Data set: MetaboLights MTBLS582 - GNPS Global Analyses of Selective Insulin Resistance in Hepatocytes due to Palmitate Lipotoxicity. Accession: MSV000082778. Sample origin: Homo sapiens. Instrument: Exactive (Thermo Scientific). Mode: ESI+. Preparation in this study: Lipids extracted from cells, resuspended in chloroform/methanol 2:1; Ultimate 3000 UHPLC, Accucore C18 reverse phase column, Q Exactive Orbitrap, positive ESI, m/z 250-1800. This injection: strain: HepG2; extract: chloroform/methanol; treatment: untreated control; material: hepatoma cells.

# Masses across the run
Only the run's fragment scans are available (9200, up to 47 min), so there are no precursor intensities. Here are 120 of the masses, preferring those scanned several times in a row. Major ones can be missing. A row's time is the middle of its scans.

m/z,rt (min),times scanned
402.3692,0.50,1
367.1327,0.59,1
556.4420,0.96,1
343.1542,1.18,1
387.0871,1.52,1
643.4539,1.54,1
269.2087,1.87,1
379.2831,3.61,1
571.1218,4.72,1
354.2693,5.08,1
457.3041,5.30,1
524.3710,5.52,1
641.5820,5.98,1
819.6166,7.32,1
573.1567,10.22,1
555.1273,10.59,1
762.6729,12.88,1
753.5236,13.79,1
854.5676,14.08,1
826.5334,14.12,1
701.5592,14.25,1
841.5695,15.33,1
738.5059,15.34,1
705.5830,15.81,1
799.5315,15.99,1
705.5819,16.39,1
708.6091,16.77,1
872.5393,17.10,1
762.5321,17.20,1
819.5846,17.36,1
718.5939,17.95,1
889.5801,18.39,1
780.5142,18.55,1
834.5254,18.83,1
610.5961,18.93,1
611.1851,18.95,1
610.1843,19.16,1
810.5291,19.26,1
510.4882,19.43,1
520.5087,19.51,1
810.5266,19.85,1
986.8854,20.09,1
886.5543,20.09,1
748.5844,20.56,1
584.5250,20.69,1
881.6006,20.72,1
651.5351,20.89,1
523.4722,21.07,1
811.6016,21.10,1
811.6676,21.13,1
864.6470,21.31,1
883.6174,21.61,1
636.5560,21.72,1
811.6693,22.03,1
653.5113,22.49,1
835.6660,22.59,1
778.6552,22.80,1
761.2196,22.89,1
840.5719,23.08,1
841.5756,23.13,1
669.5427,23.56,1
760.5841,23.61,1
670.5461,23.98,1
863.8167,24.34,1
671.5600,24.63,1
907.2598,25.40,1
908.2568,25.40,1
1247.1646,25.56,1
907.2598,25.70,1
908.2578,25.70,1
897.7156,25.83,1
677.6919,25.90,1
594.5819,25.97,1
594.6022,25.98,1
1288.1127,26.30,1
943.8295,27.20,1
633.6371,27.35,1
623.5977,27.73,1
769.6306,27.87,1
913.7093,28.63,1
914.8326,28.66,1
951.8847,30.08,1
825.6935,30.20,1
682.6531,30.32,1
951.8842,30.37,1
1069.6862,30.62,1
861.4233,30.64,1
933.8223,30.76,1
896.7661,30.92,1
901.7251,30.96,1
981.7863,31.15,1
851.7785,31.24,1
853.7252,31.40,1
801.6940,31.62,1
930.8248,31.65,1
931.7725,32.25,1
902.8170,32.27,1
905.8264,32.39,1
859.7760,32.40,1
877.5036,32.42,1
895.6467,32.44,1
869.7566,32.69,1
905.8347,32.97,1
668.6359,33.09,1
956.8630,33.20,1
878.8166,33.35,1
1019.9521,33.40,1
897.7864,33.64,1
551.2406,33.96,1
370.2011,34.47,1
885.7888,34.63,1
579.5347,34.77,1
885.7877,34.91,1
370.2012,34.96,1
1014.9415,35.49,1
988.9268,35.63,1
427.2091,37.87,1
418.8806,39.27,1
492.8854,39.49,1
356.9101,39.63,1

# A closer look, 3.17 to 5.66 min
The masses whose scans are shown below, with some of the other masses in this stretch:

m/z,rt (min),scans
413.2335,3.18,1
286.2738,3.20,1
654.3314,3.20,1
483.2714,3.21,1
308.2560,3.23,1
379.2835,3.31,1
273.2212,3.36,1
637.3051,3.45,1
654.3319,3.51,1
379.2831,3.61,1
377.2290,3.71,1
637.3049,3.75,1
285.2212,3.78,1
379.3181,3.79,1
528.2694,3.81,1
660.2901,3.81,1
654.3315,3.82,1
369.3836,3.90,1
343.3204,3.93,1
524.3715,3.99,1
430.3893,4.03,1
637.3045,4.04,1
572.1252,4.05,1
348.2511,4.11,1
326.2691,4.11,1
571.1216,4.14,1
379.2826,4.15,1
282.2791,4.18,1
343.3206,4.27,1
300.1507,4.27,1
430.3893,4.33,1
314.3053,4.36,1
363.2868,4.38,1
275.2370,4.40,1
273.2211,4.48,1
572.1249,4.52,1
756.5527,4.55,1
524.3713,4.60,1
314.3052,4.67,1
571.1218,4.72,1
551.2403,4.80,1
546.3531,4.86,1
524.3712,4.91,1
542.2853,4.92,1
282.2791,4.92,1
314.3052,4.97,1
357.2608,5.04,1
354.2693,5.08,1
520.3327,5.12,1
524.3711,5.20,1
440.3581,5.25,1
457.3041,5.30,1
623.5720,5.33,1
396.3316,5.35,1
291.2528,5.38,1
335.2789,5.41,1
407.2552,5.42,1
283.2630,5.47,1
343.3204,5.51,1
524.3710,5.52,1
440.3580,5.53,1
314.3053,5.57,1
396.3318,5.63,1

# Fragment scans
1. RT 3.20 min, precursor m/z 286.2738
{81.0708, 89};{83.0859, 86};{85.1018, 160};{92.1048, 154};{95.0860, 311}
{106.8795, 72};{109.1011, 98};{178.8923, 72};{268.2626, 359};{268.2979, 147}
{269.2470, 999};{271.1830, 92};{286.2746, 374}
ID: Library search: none. No confident formula. By mass alone: 85.1018 C6H13+, 83.0859 C6H11+.

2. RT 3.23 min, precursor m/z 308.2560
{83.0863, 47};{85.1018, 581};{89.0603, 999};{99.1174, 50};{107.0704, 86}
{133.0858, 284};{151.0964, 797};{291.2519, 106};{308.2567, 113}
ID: [M+Na]+ of C17H35NO2; probably Pentadecanoyl Ethanolamide, CCCCCCCCCCCCCCC(=O)NCCO or a near isomer. Confidence 0.76. Class: Organonitrogen compounds. Another ion of the same compound would help confirm this.
Annotated peaks: 83.0863 C6H11+; 85.1018 C6H13+; 99.1174 C7H15+; 308.2567 precursor

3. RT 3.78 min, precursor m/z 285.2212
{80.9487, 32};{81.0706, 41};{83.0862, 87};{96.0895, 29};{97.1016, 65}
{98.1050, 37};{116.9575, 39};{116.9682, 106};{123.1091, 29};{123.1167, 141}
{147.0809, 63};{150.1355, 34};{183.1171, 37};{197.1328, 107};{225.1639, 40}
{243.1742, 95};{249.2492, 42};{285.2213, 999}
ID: Likely formula C20H28O ([M+H]+, ion C20H29O+). Confidence 0.75. Class: Prenol lipids.
Chance of each structure for C20H28O [M+H]+: 7-Dehydroabietanone, CC(C)c1ccc2c(c1)C(=O)CC1C(C)(C)CCCC21C, p=13%; none of these, p=87%
Annotated peaks: 81.0706 C6H9+; 83.0862 C6H11+; 97.1016 C7H13+; 123.1167 C9H15+; 147.0809 C10H11O+; 183.1171 C14H15+; 197.1328 C15H17+; 225.1639 C17H21+; 285.2213 precursor

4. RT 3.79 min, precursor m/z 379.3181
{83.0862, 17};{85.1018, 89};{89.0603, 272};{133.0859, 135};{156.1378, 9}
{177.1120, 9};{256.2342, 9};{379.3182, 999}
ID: Tentative composition C22H44NaO3+. Confidence 0.59.
Annotated peaks: 83.0862 C6H11+; 85.1018 C6H13+; 379.3182 precursor

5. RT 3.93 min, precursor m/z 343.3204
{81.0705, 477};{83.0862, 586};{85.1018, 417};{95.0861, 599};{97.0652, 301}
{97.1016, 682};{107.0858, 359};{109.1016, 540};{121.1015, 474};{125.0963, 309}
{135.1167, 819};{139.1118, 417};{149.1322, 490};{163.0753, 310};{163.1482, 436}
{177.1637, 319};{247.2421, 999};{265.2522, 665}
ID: Likely formula C21H42O3 ([M+H]+, ion C21H43O3+). Confidence 0.99. Class: Fatty Acyls.
Annotated peaks: 81.0705 C6H9+; 83.0862 C6H11+; 85.1018 C6H13+; 95.0861 C7H11+; 97.0652 C6H9O+; 97.1016 C7H13+; 107.0858 C8H11+; 109.1016 C8H13+; 121.1015 C9H13+; 125.0963 C8H13O+; 135.1167 C10H15+; 139.1118 C9H15O+; 149.1322 C11H17+; 163.1482 C12H19+; 177.1637 C13H21+; 247.2421 C18H31+

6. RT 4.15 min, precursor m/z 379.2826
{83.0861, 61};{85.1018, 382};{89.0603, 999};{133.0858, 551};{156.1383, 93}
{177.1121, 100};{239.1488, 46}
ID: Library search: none. No confident formula. By mass alone: 89.0603 C4H9O2+, 85.1018 C6H13+, 83.0861 C6H11+. Possible markers: 89.0603 (polyethylene glycol unit).

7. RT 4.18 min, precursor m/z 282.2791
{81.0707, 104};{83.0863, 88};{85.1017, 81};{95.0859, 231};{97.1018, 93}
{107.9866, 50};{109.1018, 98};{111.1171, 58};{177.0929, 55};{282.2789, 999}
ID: Composition C18H36NO+; not identified further. Confidence 0.99.
Annotated peaks: 81.0707 C6H9+; 83.0863 C6H11+; 85.1017 C6H13+; 95.0859 C7H11+; 97.1018 C7H13+; 109.1018 C8H13+; 111.1171 C8H15+; 282.2789 precursor

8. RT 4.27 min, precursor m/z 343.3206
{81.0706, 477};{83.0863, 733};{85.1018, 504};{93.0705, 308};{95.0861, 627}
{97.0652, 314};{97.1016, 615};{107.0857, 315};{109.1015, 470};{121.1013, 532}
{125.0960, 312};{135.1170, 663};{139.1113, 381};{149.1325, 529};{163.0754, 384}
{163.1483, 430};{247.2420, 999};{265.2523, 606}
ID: Likely formula C21H42O3 ([M+H]+, ion C21H43O3+). Confidence 0.99. Class: Fatty Acyls.
Annotated peaks: 81.0706 C6H9+; 83.0863 C6H11+; 85.1018 C6H13+; 93.0705 C7H9+; 95.0861 C7H11+; 97.0652 C6H9O+; 97.1016 C7H13+; 107.0857 C8H11+; 109.1015 C8H13+; 121.1013 C9H13+; 125.0960 C8H13O+; 135.1170 C10H15+; 139.1113 C9H15O+; 149.1325 C11H17+; 163.1483 C12H19+; 247.2420 C18H31+

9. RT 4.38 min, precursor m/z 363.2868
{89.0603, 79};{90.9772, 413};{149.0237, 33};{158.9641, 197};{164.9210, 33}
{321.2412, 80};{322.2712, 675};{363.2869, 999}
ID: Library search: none. No confident formula. Mass differences fit C3H6 to 321.2412. By mass alone: 89.0603 C4H9O2+.

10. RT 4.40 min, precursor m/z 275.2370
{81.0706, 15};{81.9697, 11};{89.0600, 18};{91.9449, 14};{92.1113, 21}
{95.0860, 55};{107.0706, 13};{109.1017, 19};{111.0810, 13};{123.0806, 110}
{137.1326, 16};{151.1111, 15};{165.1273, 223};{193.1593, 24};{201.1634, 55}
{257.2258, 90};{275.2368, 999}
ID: Likely formula C19H30O ([M+H]+, ion C19H31O+). Confidence 0.93.
Chance of each structure for C19H30O [M+H]+: CC1(C)CCCC2(C)C1CCC1CC3CC12CCC3=O, p=11%; CC1=CC(=O)C2CCC3C(C)(C)CCCC3(C)C2CC1, p=4%; none of these, p=85%
Annotated peaks: 81.0706 C6H9+; 95.0860 C7H11+; 109.1017 C8H13+; 111.0810 C7H11O+; 123.0806 C8H11O+; 137.1326 C10H17+; 165.1273 C11H17O+; 193.1593 C13H21O+; 275.2368 precursor

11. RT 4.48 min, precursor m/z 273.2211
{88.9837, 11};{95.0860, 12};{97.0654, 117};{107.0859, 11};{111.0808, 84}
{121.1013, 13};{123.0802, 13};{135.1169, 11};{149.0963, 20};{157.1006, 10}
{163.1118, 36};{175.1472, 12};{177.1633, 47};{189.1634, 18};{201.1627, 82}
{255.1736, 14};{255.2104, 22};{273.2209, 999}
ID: Likely formula C19H28O ([M+H]+, ion C19H29O+). Confidence 0.85.
Annotated peaks: 95.0860 C7H11+; 97.0654 C6H9O+; 107.0859 C8H11+; 111.0808 C7H11O+; 121.1013 C9H13+; 123.0802 C8H11O+; 135.1169 C10H15+; 149.0963 C10H13O+; 163.1118 C11H15O+; 273.2209 precursor

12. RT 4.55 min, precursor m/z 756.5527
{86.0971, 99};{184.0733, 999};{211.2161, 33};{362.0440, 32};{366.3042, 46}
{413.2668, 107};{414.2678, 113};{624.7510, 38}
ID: Fragments are those of a phosphatidylcholine. Mass fits PC 34:3, C42H78NO8P, as [M+H]+.
Annotated peaks: 86.0971 C5H12N+; 184.0733 C5H15NO4P+; 413.2668 C19H42O7P+

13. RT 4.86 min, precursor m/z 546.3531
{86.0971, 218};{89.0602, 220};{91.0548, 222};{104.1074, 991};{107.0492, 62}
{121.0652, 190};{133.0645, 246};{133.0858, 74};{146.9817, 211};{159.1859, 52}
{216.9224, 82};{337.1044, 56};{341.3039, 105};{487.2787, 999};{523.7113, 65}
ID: Lipid LPC 18:0 (C26H54NO7P, [M+Na]+), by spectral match. Class: lysophosphatidylcholine.
Annotated peaks: 86.0971 C5H12N+; 104.1074 C5H14NO+; 121.0652 C8H9O+; 146.9817 C2H5NaO4P+

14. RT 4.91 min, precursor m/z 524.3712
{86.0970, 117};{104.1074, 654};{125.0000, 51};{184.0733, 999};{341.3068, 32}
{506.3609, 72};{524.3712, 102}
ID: Comes out with scan 13, and the two masses fit one molecule, C26H54NO7P, as [M+Na]+ there and [M+H]+ here. Level 3: LPC 18:0 | C26H54NO7P | [M+H]+.
Annotated peaks: 86.0970 C5H12N+; 104.1074 C5H14NO+; 125.0000 C2H6O4P+; 184.0733 C5H15NO4P+; 506.3609 C26H53NO6P+; 524.3712 precursor

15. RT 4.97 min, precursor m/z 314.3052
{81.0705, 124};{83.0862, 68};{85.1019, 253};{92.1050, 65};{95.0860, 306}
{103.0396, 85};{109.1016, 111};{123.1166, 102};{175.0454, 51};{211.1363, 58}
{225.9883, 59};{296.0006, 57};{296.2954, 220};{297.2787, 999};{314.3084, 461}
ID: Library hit: Heptadecanoyl Ethanolamide; C19H39NO2; [M+H]+; CCCCCCCCCCCCCCCCC(=O)NCCO. Lipid shorthand: NAE 17:0. Chain isomers are possible. (Organic nitrogen compounds / Organonitrogen compounds).
Annotated peaks: 81.0705 C6H9+; 83.0862 C6H11+; 85.1019 C6H13+; 95.0860 C7H11+; 109.1016 C8H13+; 123.1166 C9H15+; 296.2954 C19H38NO+; 314.3084 precursor

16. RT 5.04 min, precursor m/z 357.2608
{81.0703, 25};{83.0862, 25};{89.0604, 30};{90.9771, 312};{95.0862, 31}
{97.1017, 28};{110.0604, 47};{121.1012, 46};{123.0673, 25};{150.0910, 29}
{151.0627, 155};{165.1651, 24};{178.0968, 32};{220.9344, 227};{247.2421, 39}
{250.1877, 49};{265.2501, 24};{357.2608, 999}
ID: Composition C18H38NaO5+; not identified further. Another ion of the same compound would help confirm this.

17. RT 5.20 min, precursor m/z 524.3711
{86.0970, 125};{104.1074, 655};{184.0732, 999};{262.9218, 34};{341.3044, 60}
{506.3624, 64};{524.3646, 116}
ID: Level 3: LPC 18:0 | C26H54NO7P | [M+H]+.
Annotated peaks: 86.0970 C5H12N+; 104.1074 C5H14NO+; 184.0732 C5H15NO4P+; 506.3624 C26H53NO6P+

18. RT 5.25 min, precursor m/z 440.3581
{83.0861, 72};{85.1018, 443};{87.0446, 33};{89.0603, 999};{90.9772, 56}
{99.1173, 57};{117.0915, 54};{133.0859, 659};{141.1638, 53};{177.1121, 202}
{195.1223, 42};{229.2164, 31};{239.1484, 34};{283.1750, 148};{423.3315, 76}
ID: Likely formula C22H46O7 ([M+NH4]+, ion C22H50NO7+). Confidence 0.99. Class: Organooxygen compounds.
Chance of each structure for C22H46O7 [M+NH4]+: CCCCCCCCCCOCCOCCOCCOCCOCCOCCO, p=45%; CC(C)CCCCCCCOCCOCCOCCOCCOCCOCCO, p=6%; none of these, p=49%
Annotated peaks: 83.0861 C6H11+; 85.1018 C6H13+; 89.0603 C4H9O2+; 99.1173 C7H15+; 117.0915 C6H13O2+; 133.0859 C6H13O3+; 141.1638 C10H21+; 177.1121 C8H17O4+

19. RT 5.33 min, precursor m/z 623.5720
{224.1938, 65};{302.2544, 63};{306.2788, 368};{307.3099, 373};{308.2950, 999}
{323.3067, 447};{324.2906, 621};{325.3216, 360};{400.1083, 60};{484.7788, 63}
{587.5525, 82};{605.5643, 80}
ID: Likely formula C38H74N2O4 ([M+H]+, ion C38H75N2O4+).

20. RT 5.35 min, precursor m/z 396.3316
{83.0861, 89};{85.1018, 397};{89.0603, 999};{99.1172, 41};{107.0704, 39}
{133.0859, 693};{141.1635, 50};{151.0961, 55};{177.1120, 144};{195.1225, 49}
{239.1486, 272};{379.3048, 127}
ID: Likely formula C20H42O6 ([M+NH4]+, ion C20H46NO6+). Confidence 0.97. Class: Organooxygen compounds.
Chance of each structure for C20H42O6 [M+NH4]+: 2-[2-[2-[2-(2-decoxyethoxy)ethoxy]ethoxy]ethoxy]ethanol, CCCCCCCCCCOCCOCCOCCOCCOCCO, p=52%; CCCCC(C)CCCCOCCOCCOCCOCCOCCO, p=6%; CCCCCCC(C)CCOCCOCCOCCOCCOCCO, p=5%; CC(C)CCCCCCCOCCOCCOCCOCCOCCO, p=4%; CCCCCC(C)CCCOCCOCCOCCOCCOCCO, p=4%; none of these, p=29%
Annotated peaks: 83.0861 C6H11+; 85.1018 C6H13+; 89.0603 C4H9O2+; 99.1172 C7H15+; 133.0859 C6H13O3+; 141.1635 C10H21+; 151.0961 C6H15O4+; 177.1120 C8H17O4+; 195.1225 C8H19O5+

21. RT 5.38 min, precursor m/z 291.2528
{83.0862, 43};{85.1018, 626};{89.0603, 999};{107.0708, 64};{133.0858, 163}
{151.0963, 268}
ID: Likely formula C16H34O4 ([M+H]+, ion C16H35O4+). Confidence 1.00. Class: Organooxygen compounds.
Annotated peaks: 83.0862 C6H11+; 85.1018 C6H13+; 107.0708 C4H11O3+; 151.0963 C6H15O4+

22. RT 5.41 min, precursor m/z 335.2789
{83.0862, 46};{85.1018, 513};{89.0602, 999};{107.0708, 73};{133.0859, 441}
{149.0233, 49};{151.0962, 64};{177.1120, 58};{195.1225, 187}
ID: Likely formula C18H38O5 ([M+H]+, ion C18H39O5+). Confidence 0.99. Class: Organooxygen compounds.
Annotated peaks: 83.0862 C6H11+; 85.1018 C6H13+; 107.0708 C4H11O3+; 151.0962 C6H15O4+; 195.1225 C8H19O5+

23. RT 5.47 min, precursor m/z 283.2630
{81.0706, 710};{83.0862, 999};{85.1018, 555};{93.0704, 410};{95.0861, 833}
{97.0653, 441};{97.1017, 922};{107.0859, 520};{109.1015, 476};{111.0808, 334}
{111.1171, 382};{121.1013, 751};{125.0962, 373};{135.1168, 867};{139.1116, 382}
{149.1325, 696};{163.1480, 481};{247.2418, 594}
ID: Composition C18H35O2+; not identified further. Confidence 1.00.
Annotated peaks: 81.0706 C6H9+; 83.0862 C6H11+; 85.1018 C6H13+; 93.0704 C7H9+; 95.0861 C7H11+; 97.0653 C6H9O+; 97.1017 C7H13+; 107.0859 C8H11+; 109.1015 C8H13+; 111.0808 C7H11O+; 111.1171 C8H15+; 121.1013 C9H13+; 125.0962 C8H13O+; 135.1168 C10H15+; 139.1116 C9H15O+; 149.1325 C11H17+

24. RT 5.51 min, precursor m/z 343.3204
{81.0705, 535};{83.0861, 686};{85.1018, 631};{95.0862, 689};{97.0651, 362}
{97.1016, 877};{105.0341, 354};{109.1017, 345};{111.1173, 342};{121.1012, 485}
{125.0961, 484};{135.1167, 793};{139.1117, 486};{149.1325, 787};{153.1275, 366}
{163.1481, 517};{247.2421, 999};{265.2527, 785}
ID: Likely formula C21H42O3 ([M+H]+, ion C21H43O3+). Confidence 0.99. Class: Fatty Acyls.
Annotated peaks: 81.0705 C6H9+; 83.0861 C6H11+; 85.1018 C6H13+; 95.0862 C7H11+; 97.0651 C6H9O+; 97.1016 C7H13+; 109.1017 C8H13+; 111.1173 C8H15+; 121.1012 C9H13+; 125.0961 C8H13O+; 135.1167 C10H15+; 139.1117 C9H15O+; 149.1325 C11H17+; 153.1275 C10H17O+; 163.1481 C12H19+; 247.2421 C18H31+; 265.2527 C18H33O+

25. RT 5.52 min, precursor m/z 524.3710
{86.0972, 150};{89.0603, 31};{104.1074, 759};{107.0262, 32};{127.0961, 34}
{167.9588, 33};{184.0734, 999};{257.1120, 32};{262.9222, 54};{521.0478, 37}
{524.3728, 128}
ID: Fragments are those of a lysophosphatidylcholine. Mass fits LPC 18:0, C26H54NO7P, as [M+H]+.
Annotated peaks: 86.0972 C5H12N+; 104.1074 C5H14NO+; 184.0734 C5H15NO4P+; 524.3728 precursor

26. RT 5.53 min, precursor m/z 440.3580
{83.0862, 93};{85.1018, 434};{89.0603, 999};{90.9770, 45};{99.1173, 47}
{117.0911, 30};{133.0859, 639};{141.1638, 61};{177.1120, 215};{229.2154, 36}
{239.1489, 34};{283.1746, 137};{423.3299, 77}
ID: Likely formula C22H46O7 ([M+NH4]+, ion C22H50NO7+). Confidence 0.99. Class: Organooxygen compounds.
Chance of each structure for C22H46O7 [M+NH4]+: CCCCCCCCCCOCCOCCOCCOCCOCCOCCO, p=45%; CC(C)CCCCCCCOCCOCCOCCOCCOCCOCCO, p=6%; none of these, p=49%
Annotated peaks: 83.0862 C6H11+; 85.1018 C6H13+; 89.0603 C4H9O2+; 99.1173 C7H15+; 133.0859 C6H13O3+; 141.1638 C10H21+; 177.1120 C8H17O4+

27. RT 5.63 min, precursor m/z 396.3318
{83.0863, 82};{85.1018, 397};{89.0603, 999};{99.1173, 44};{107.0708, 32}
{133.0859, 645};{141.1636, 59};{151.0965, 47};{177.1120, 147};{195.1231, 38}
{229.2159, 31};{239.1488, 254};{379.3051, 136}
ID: Likely formula C20H42O6 ([M+NH4]+, ion C20H46NO6+). Confidence 0.97. Class: Organooxygen compounds.
Chance of each structure for C20H42O6 [M+NH4]+: 2-[2-[2-[2-(2-decoxyethoxy)ethoxy]ethoxy]ethoxy]ethanol, CCCCCCCCCCOCCOCCOCCOCCOCCO, p=52%; CCCCC(C)CCCCOCCOCCOCCOCCOCCO, p=6%; CCCCCCC(C)CCOCCOCCOCCOCCOCCO, p=5%; CC(C)CCCCCCCOCCOCCOCCOCCOCCO, p=4%; CCCCCC(C)CCCOCCOCCOCCOCCOCCO, p=4%; none of these, p=29%
Annotated peaks: 83.0863 C6H11+; 85.1018 C6H13+; 89.0603 C4H9O2+; 99.1173 C7H15+; 133.0859 C6H13O3+; 141.1636 C10H21+; 151.0965 C6H15O4+; 177.1120 C8H17O4+

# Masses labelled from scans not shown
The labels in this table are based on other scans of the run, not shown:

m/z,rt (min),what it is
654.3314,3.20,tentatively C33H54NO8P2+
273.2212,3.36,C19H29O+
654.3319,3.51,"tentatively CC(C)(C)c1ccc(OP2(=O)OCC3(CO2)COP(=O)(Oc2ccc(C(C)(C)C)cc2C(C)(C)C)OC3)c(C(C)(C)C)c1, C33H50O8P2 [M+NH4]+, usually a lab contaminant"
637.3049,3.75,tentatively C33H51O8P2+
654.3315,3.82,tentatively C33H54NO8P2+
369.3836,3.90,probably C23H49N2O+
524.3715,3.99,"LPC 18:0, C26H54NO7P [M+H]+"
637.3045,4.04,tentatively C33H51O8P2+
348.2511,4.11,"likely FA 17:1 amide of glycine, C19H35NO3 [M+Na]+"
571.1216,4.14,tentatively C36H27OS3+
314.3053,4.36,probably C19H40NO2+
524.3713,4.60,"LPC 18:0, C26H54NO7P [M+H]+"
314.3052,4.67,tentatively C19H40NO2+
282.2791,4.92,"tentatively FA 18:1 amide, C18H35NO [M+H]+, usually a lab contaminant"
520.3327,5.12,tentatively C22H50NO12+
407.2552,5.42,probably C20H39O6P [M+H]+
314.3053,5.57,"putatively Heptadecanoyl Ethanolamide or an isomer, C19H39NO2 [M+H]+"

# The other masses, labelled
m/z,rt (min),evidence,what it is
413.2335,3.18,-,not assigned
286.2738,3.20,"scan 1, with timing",probably [M+H]+ of the molecule that gives 308.2560 (likely Pentadecanoyl Ethanolamide or an isomer)
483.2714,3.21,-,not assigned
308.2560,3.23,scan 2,"likely Pentadecanoyl Ethanolamide or an isomer, C17H35NO2 [M+Na]+"
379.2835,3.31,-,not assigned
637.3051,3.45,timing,"probably [M+H]+ of the molecule that gives 654.3319 (C33H50O8P2), usually a lab contaminant"
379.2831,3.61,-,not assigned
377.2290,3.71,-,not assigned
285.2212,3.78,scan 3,probably C20H28O [M+H]+
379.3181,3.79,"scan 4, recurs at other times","tentatively C22H44NaO3+ (perhaps background, or a peak's tail)"
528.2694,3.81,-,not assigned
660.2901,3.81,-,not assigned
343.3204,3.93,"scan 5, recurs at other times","probably C21H42O3 [M+H]+ (perhaps background, or a peak's tail)"
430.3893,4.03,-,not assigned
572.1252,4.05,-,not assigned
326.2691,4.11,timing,probably [M+H]+ of the molecule that gives 348.2511 (likely FA 17:1 amide of glycine)
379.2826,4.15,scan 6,not assigned
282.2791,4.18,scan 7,C18H36NO+
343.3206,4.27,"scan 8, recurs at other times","probably C21H42O3 [M+H]+ (perhaps background, or a peak's tail)"
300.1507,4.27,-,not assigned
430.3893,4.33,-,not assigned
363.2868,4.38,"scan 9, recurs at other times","not assigned (perhaps background, or a peak's tail)"
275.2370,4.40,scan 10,probably C19H30O [M+H]+
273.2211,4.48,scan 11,probably C19H28O [M+H]+
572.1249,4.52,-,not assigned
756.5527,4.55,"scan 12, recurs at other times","PC 34:3, C42H78NO8P [M+H]+ (perhaps background, or a peak's tail)"
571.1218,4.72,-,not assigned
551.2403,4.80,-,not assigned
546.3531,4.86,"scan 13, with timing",probably [M+Na]+ of the molecule that gives 524.3712 (LPC 18:0)
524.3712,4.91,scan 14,"LPC 18:0, C26H54NO7P [M+H]+"
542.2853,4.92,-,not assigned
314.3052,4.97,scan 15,"putatively Heptadecanoyl Ethanolamide or an isomer, C19H39NO2 [M+H]+"
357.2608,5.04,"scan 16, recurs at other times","probably C18H38NaO5+ (perhaps background, or a peak's tail)"
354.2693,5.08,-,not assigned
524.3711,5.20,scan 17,"LPC 18:0, C26H54NO7P [M+H]+"
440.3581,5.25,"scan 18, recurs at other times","probably C22H46O7 [M+NH4]+ (perhaps background, or a peak's tail)"
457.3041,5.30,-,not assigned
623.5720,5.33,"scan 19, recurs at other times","probably C38H74N2O4 [M+H]+ (perhaps background, or a peak's tail)"
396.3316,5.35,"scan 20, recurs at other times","probably C20H42O6 [M+NH4]+ (perhaps background, or a peak's tail)"
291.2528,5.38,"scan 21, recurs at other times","probably C16H34O4 [M+H]+ (perhaps background, or a peak's tail)"
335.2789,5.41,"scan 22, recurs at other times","probably C18H38O5 [M+H]+ (perhaps background, or a peak's tail)"
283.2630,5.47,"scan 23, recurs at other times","C18H35O2+ (perhaps background, or a peak's tail)"
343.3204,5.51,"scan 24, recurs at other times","probably C21H42O3 [M+H]+ (perhaps background, or a peak's tail)"
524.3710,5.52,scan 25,"LPC 18:0, C26H54NO7P [M+H]+"
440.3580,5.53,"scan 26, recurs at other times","probably C22H46O7 [M+NH4]+ (perhaps background, or a peak's tail)"
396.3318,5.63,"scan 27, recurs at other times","probably C20H42O6 [M+NH4]+ (perhaps background, or a peak's tail)"

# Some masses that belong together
- At 3.23 min, 2 masses probably come from one molecule, likely Pentadecanoyl Ethanolamide or an isomer (C17H35NO2): 308.2560 [M+Na]+ and 286.2738 [M+H]+.
- At 3.51 min, 2 masses probably come from one molecule, tentatively CC(C)(C)c1ccc(OP2(=O)OCC3(CO2)COP(=O)(Oc2ccc(C(C)(C)C)cc2C(C)(C)C)OC3)c(C(C)(C)C)c1 (C33H50O8P2), usually a lab contaminant: 654.3319 [M+NH4]+ and 637.3051 [M+H]+.
- At 4.11 min, 2 masses probably come from one molecule, likely FA 17:1 amide of glycine (C19H35NO3): 348.2511 [M+Na]+ and 326.2691 [M+H]+.
- At 4.91 min, 2 masses probably come from one molecule, LPC 18:0 (C26H54NO7P): 524.3712 [M+H]+ and 546.3531 [M+Na]+.